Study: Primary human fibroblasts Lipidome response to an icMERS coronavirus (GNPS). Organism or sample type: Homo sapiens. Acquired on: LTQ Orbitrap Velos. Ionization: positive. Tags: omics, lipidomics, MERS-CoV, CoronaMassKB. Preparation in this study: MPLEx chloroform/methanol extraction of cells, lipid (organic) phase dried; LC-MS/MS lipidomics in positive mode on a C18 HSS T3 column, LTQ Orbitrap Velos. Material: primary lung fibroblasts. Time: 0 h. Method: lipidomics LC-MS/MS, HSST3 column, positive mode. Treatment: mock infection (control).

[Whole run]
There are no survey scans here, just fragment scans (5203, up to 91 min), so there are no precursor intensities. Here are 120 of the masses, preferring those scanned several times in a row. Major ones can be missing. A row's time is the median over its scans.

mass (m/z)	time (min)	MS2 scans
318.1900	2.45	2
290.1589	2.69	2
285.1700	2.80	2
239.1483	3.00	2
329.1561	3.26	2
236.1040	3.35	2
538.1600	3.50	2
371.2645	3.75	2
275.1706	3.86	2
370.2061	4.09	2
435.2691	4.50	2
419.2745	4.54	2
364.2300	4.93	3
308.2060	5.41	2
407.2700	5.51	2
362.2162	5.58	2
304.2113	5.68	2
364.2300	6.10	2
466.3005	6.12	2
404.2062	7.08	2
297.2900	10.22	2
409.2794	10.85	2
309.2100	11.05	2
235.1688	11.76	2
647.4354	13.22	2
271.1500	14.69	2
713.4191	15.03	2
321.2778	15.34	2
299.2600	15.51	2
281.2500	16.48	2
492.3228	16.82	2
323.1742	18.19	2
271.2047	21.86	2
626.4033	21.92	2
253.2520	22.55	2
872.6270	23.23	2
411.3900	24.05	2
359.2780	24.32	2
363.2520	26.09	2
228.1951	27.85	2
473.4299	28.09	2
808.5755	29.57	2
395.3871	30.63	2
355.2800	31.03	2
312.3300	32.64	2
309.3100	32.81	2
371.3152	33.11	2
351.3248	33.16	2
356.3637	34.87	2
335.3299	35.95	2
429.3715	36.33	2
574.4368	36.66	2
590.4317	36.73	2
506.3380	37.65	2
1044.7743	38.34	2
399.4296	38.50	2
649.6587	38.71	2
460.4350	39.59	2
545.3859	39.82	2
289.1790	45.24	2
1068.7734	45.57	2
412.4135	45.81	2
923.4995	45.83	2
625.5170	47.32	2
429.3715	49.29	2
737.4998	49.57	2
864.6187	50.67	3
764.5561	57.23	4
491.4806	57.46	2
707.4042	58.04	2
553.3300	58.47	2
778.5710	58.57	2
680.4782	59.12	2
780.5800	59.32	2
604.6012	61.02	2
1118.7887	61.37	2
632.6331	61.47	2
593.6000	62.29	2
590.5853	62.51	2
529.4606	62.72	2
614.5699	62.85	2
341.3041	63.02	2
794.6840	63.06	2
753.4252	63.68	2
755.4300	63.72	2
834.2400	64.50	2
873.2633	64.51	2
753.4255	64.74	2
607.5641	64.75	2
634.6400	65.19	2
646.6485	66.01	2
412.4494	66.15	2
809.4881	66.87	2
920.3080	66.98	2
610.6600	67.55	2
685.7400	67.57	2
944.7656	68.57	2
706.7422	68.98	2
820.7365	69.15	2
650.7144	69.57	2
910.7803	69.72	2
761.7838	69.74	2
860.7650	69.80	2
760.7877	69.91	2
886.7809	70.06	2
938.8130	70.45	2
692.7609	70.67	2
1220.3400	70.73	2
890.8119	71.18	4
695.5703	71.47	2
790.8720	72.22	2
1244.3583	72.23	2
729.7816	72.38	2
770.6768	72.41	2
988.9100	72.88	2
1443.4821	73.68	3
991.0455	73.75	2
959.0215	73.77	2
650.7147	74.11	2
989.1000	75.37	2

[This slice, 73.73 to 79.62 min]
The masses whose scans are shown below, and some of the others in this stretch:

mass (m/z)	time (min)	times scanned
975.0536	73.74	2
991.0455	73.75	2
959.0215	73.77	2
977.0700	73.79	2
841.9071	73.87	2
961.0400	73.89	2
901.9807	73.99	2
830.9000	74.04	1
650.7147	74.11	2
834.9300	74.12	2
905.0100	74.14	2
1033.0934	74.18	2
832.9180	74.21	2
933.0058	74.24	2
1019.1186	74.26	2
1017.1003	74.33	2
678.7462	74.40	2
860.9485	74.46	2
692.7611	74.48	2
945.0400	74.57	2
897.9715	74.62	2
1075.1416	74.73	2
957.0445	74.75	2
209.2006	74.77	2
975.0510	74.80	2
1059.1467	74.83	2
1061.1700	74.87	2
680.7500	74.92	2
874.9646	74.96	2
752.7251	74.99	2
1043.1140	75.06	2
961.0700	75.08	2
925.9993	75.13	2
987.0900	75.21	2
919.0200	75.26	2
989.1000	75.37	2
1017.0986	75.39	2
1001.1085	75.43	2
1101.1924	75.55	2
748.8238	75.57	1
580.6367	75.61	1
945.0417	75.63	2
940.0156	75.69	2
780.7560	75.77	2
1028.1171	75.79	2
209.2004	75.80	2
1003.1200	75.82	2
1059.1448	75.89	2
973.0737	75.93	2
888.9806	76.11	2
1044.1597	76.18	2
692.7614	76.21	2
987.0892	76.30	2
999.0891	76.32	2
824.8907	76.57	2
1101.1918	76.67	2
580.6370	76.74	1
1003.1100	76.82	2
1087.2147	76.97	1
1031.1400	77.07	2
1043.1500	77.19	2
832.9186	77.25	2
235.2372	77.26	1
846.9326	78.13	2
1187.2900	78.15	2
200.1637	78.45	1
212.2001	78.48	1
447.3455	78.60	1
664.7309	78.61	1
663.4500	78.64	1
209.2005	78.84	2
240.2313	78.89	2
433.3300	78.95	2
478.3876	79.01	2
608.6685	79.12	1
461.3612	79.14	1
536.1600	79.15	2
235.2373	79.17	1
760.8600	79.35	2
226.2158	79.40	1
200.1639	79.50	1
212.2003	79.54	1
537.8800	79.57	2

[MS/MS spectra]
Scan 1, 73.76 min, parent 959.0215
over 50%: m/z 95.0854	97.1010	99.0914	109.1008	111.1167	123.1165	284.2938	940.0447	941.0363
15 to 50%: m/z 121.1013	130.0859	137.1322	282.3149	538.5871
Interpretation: Fragments with one fitting formula: 137.1322 C10H17+, 123.1165 C9H15+, 121.1013 C9H13+, 111.1167 C8H15+, 109.1008 C8H13+, 99.0914 C5H11N2+, 97.1010 C7H13+, 95.0854 C7H11+. No confident formula. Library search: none.

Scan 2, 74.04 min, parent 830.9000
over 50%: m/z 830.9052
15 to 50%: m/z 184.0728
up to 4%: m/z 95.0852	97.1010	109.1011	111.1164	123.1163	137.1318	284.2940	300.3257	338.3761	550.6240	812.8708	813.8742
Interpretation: Fragments with one fitting formula: 123.1163 C9H15+, 111.1164 C8H15+, 109.1011 C8H13+, 95.0852 C7H11+. No confident formula. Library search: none.

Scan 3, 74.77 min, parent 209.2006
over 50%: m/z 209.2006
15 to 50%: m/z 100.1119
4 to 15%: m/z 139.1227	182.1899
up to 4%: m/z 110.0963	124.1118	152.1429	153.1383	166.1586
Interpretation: Likely formula C13H24N2 ([M+H]+, ion C13H25N2+). Confidence 0.82.
Peak assignments:
  100.1119 = C6H14N+
  110.0963 = C7H12N+ (loss of C6H13N)
  139.1227 = C8H15N2+ (loss of C5H10)
  152.1429 = C10H18N+ (loss of C3H7N)
  153.1383 = C9H17N2+ (loss of C4H8)
  166.1586 = C11H20N+ (loss of C2H5N)
  182.1899 = C12H24N+ (loss of HCN)
  209.2006 = C13H25N2+ (precursor)

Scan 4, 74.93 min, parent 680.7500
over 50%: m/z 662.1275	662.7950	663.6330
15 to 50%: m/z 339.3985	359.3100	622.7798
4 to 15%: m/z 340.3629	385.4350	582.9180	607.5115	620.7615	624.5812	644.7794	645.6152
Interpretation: Likely inorganic or metal-containing ion. Confidence 0.65.

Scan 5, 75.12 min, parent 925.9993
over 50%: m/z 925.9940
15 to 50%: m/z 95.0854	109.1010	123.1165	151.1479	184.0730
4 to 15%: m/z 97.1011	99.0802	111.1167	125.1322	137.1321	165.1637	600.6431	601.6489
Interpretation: Fragments with one fitting formula: 165.1637 C12H21+, 151.1479 C11H19+, 137.1321 C10H17+, 125.1322 C9H17+, 123.1165 C9H15+, 111.1167 C8H15+, 109.1010 C8H13+, 97.1011 C7H13+, 95.0854 C7H11+. No confident formula. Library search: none.

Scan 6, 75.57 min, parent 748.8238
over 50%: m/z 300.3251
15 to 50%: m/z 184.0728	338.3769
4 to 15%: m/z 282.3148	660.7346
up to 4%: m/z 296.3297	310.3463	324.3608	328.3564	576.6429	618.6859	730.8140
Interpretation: The ion is best explained as C51H106NO+.
Peak assignments:
  282.3148 = C19H40N+
  300.3251 = C19H42NO+
  338.3769 = C23H48N+
  660.7346 = C46H94N+ (loss of C5H12O)

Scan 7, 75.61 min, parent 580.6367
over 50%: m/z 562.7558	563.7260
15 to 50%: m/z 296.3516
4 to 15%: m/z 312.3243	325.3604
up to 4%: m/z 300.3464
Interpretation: Ion formula probably C39H82NO+.

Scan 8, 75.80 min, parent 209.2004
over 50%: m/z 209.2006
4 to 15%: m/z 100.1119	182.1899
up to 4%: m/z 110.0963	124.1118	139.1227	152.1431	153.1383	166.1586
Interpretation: Likely formula C13H24N2 ([M+H]+, ion C13H25N2+). Confidence 0.82.
Peak assignments:
  100.1119 = C6H14N+
  124.1118 = C8H14N+ (loss of C5H11N)
  139.1227 = C8H15N2+ (loss of C5H10)
  152.1431 = C10H18N+ (loss of C3H7N)
  153.1383 = C9H17N2+ (loss of C4H8)
  166.1586 = C11H20N+ (loss of C2H5N)
  182.1899 = C12H24N+ (loss of HCN)
  209.2006 = C13H25N2+ (precursor)

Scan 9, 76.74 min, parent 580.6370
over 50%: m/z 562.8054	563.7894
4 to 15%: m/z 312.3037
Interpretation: Ion formula probably C39H82NO+.

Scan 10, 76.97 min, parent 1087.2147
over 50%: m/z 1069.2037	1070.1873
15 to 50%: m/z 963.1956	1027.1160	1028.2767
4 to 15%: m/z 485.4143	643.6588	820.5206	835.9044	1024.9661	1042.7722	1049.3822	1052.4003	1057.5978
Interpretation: Mass differences fit NH3 to 1070.1873, H2O to 1069.2037. No confident formula. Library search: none.

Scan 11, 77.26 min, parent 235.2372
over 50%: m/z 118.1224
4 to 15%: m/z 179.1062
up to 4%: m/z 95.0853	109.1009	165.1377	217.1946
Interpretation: Ion formula C12H31N2O2+; adduct and structure open. Confidence 0.97.
Peak assignments:
  118.1224 = C6H16NO+

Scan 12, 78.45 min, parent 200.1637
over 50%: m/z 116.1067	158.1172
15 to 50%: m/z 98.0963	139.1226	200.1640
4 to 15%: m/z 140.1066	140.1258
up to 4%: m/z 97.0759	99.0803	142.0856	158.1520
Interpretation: Likely formula C11H21NO2 ([M+H]+, ion C11H22NO2+). Confidence 0.74.
Peak assignments:
  98.0963 = C6H12N+
  116.1067 = C6H14NO+ (loss of C5H8O)
  140.1066 = C8H14NO+ (loss of C3H8O)
  158.1172 = C8H16NO2+ (loss of C3H6)
  200.1640 = C11H22NO2+ (precursor)

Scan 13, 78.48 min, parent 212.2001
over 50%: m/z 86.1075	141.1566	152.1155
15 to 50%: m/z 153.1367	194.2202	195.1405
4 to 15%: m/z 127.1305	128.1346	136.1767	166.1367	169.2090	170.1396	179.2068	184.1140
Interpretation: Ion formula probably C13H26NO+. Some main peaks are unassigned, so the spectrum may be mixed.

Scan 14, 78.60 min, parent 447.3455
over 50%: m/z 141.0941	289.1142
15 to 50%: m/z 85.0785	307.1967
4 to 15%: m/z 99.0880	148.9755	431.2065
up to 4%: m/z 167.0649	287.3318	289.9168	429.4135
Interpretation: Ion formula probably C28H47O4+. Some main peaks are unassigned, so the spectrum may be mixed.

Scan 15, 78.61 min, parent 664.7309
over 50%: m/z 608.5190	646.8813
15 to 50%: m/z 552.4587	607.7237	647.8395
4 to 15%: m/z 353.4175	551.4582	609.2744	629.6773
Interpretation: Likely inorganic or metal-containing ion. Confidence 0.80.

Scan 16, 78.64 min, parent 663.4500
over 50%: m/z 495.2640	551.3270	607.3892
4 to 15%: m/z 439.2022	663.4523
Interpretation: [M+H]+ of C42H63O4P; probably Tris(2,4-di-tert-butylphenyl)phosphate, CC(C)(C)c1ccc(OP(=O)(Oc2ccc(C(C)(C)C)cc2C(C)(C)C)Oc2ccc(C(C)(C)C)cc2C(C)(C)C)c(C(C)(C)C)c1 or a near isomer. Confidence 0.75.
Peak assignments:
  439.2022 = C26H32O4P+
  495.2640 = C30H40O4P+
  551.3270 = C34H48O4P+
  607.3892 = C38H56O4P+ (loss of C4H8)
  663.4523 = C42H64O4P+ (precursor)
Candidates for C42H63O4P [M+H]+, with the chance of each:
  49% Tris(2,4-di-tert-butylphenyl)phosphate, CC(C)(C)c1ccc(OP(=O)(Oc2ccc(C(C)(C)C)cc2C(C)(C)C)Oc2ccc(C(C)(C)C)cc2C(C)(C)C)c(C(C)(C)C)c1
  4% tris(3,5-ditert-butylphenyl) phosphate, CC(C)(C)c1cc(OP(=O)(Oc2cc(C(C)(C)C)cc(C(C)(C)C)c2)Oc2cc(C(C)(C)C)cc(C(C)(C)C)c2)cc(C(C)(C)C)c1
  47% none of these

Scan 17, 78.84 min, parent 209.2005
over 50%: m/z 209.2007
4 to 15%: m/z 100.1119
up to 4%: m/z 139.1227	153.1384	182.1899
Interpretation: Likely formula C13H24N2 ([M+H]+, ion C13H25N2+). Confidence 0.82.
Peak assignments:
  100.1119 = C6H14N+
  139.1227 = C8H15N2+ (loss of C5H10)
  153.1384 = C9H17N2+ (loss of C4H8)
  182.1899 = C12H24N+ (loss of HCN)
  209.2007 = C13H25N2+ (precursor)

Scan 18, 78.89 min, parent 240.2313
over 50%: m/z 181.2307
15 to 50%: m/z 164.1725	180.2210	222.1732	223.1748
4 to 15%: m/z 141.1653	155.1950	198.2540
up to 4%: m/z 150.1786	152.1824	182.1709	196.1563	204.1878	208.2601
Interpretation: Ion formula probably C15H30NO+. A better scan would help confirm this. Some main peaks are unassigned, so the spectrum may be mixed.

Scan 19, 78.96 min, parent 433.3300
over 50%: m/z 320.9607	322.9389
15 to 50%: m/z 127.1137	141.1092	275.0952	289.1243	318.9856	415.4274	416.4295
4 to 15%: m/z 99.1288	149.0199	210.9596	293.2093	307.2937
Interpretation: Ion formula probably C27H45O4+. Some main peaks are unassigned, so the spectrum may be mixed.

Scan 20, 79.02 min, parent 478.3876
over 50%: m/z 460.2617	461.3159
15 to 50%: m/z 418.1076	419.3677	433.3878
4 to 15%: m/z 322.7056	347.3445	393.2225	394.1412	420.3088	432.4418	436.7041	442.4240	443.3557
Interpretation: Ion formula probably C29H52NO4+. A better scan would help confirm this. Some main peaks are unassigned, so the spectrum may be mixed.

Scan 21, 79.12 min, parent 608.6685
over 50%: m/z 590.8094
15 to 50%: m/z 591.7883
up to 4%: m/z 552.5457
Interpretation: Ion formula probably C41H86NO+.

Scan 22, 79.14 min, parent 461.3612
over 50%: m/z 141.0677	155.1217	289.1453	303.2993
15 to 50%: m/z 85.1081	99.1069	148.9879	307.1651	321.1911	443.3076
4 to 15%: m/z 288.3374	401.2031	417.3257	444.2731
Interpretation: Ion formula probably C29H49O4+. A better scan would help confirm this. Some main peaks are unassigned, so the spectrum may be mixed.

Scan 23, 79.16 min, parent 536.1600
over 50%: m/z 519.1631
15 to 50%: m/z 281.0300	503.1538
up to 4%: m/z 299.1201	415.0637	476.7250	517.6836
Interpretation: Likely siloxane background ion. A better scan would help confirm this. Confidence 0.93.

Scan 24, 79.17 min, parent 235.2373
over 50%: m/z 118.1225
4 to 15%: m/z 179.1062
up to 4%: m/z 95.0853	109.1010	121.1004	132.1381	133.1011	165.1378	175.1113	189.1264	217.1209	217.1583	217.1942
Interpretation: Ion formula C12H31N2O2+; adduct and structure open. Confidence 0.97.
Peak assignments:
  118.1225 = C6H16NO+

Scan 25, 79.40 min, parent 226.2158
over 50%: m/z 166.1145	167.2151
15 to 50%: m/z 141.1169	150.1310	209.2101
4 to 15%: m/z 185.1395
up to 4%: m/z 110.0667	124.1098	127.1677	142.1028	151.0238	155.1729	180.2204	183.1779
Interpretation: Ion formula probably C14H28NO+. A better scan would help confirm this. Some main peaks are unassigned, so the spectrum may be mixed.

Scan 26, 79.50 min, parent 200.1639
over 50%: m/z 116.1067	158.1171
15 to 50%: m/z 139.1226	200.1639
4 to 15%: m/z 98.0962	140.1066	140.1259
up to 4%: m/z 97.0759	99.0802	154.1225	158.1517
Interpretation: Likely formula C11H21NO2 ([M+H]+, ion C11H22NO2+). Confidence 0.74.
Peak assignments:
  98.0962 = C6H12N+
  116.1067 = C6H14NO+ (loss of C5H8O)
  140.1066 = C8H14NO+ (loss of C3H8O)
  158.1171 = C8H16NO2+ (loss of C3H6)
  200.1639 = C11H22NO2+ (precursor)

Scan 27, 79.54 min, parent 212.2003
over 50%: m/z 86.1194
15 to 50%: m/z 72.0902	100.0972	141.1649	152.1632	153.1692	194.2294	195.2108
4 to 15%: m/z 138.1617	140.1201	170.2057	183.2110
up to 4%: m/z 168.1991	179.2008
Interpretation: Ion formula probably C13H26NO+. Some main peaks are unassigned, so the spectrum may be mixed.

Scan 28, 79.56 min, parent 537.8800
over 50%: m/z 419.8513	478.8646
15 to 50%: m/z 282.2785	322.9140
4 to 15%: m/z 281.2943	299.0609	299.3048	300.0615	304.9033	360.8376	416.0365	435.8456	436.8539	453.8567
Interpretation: Likely inorganic or metal-containing ion. Confidence 0.80.

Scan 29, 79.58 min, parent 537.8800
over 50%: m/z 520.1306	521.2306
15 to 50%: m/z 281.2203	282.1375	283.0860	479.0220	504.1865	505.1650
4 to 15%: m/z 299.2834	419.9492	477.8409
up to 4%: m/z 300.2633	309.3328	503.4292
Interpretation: Likely inorganic or metal-containing ion. A better scan would help confirm this. Confidence 0.78.

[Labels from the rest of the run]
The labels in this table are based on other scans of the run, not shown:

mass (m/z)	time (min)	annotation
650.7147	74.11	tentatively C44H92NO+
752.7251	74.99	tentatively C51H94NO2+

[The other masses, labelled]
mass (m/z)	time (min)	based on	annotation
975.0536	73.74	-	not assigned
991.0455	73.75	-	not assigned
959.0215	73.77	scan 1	not assigned
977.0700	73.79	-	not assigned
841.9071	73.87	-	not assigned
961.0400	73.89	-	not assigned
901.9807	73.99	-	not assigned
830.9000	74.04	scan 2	not assigned
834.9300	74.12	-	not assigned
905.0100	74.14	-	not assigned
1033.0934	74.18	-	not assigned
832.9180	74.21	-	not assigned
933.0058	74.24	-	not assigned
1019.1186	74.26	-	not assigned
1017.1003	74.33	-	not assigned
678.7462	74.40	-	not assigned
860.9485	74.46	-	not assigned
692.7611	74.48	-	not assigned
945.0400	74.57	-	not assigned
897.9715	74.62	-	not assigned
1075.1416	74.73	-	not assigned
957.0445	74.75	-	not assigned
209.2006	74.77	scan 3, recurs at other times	probably C13H24N2 [M+H]+ (perhaps background, or a peak's tail)
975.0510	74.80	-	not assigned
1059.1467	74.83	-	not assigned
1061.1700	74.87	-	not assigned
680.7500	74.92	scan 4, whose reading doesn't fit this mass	not assigned
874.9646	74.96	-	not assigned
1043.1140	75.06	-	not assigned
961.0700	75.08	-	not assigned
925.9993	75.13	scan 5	not assigned
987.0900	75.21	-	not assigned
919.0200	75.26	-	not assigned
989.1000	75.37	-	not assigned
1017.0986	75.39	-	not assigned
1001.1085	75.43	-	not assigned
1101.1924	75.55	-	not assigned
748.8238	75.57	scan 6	C51H106NO+
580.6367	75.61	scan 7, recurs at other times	tentatively C39H82NO+ (perhaps background, or a peak's tail)
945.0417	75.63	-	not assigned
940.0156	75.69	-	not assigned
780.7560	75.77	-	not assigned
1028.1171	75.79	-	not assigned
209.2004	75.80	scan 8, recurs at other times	probably C13H24N2 [M+H]+ (perhaps background, or a peak's tail)
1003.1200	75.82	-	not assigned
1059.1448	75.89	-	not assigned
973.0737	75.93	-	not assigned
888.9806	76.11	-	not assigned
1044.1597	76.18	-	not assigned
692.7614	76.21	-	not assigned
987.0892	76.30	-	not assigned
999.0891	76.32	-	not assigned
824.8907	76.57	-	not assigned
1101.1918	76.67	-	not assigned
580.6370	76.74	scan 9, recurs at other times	tentatively C39H82NO+ (perhaps background, or a peak's tail)
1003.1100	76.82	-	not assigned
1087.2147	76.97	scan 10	not assigned
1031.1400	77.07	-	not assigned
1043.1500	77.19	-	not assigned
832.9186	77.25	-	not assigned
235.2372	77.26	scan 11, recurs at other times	C12H31N2O2+ (perhaps background, or a peak's tail)
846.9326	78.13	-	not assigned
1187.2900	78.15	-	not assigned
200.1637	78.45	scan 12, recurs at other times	probably C11H21NO2 [M+H]+ (perhaps background, or a peak's tail)
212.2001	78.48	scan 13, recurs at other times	tentatively C13H26NO+ (the spectrum may be mixed) (perhaps background, or a peak's tail)
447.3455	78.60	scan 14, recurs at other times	tentatively C28H47O4+ (the spectrum may be mixed) (perhaps background, or a peak's tail)
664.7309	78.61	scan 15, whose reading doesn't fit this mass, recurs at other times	not assigned (perhaps background, or a peak's tail)
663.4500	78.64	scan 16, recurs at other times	likely Tris(2,4-di-tert-butylphenyl)phosphate or an isomer, C42H63O4P [M+H]+, usually a lab contaminant (perhaps background, or a peak's tail)
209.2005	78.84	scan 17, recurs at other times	probably C13H24N2 [M+H]+ (perhaps background, or a peak's tail)
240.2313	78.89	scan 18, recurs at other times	tentatively C15H30NO+ (the spectrum may be mixed) (perhaps background, or a peak's tail)
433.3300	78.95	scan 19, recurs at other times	tentatively C27H45O4+ (the spectrum may be mixed) (perhaps background, or a peak's tail)
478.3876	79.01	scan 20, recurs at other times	tentatively C29H52NO4+ (the spectrum may be mixed) (perhaps background, or a peak's tail)
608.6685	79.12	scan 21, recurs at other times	tentatively C41H86NO+ (perhaps background, or a peak's tail)
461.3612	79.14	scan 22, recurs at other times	tentatively C29H49O4+ (the spectrum may be mixed) (perhaps background, or a peak's tail)
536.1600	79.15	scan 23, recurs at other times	probably a siloxane background ion (perhaps background, or a peak's tail)
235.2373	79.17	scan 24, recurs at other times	C12H31N2O2+ (perhaps background, or a peak's tail)
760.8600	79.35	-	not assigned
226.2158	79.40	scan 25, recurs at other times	tentatively C14H28NO+ (the spectrum may be mixed) (perhaps background, or a peak's tail)
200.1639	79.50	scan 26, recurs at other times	probably C11H21NO2 [M+H]+ (perhaps background, or a peak's tail)
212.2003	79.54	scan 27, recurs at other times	tentatively C13H26NO+ (the spectrum may be mixed) (perhaps background, or a peak's tail)
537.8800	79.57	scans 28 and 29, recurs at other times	probably an inorganic or metal-containing ion (perhaps background, or a peak's tail)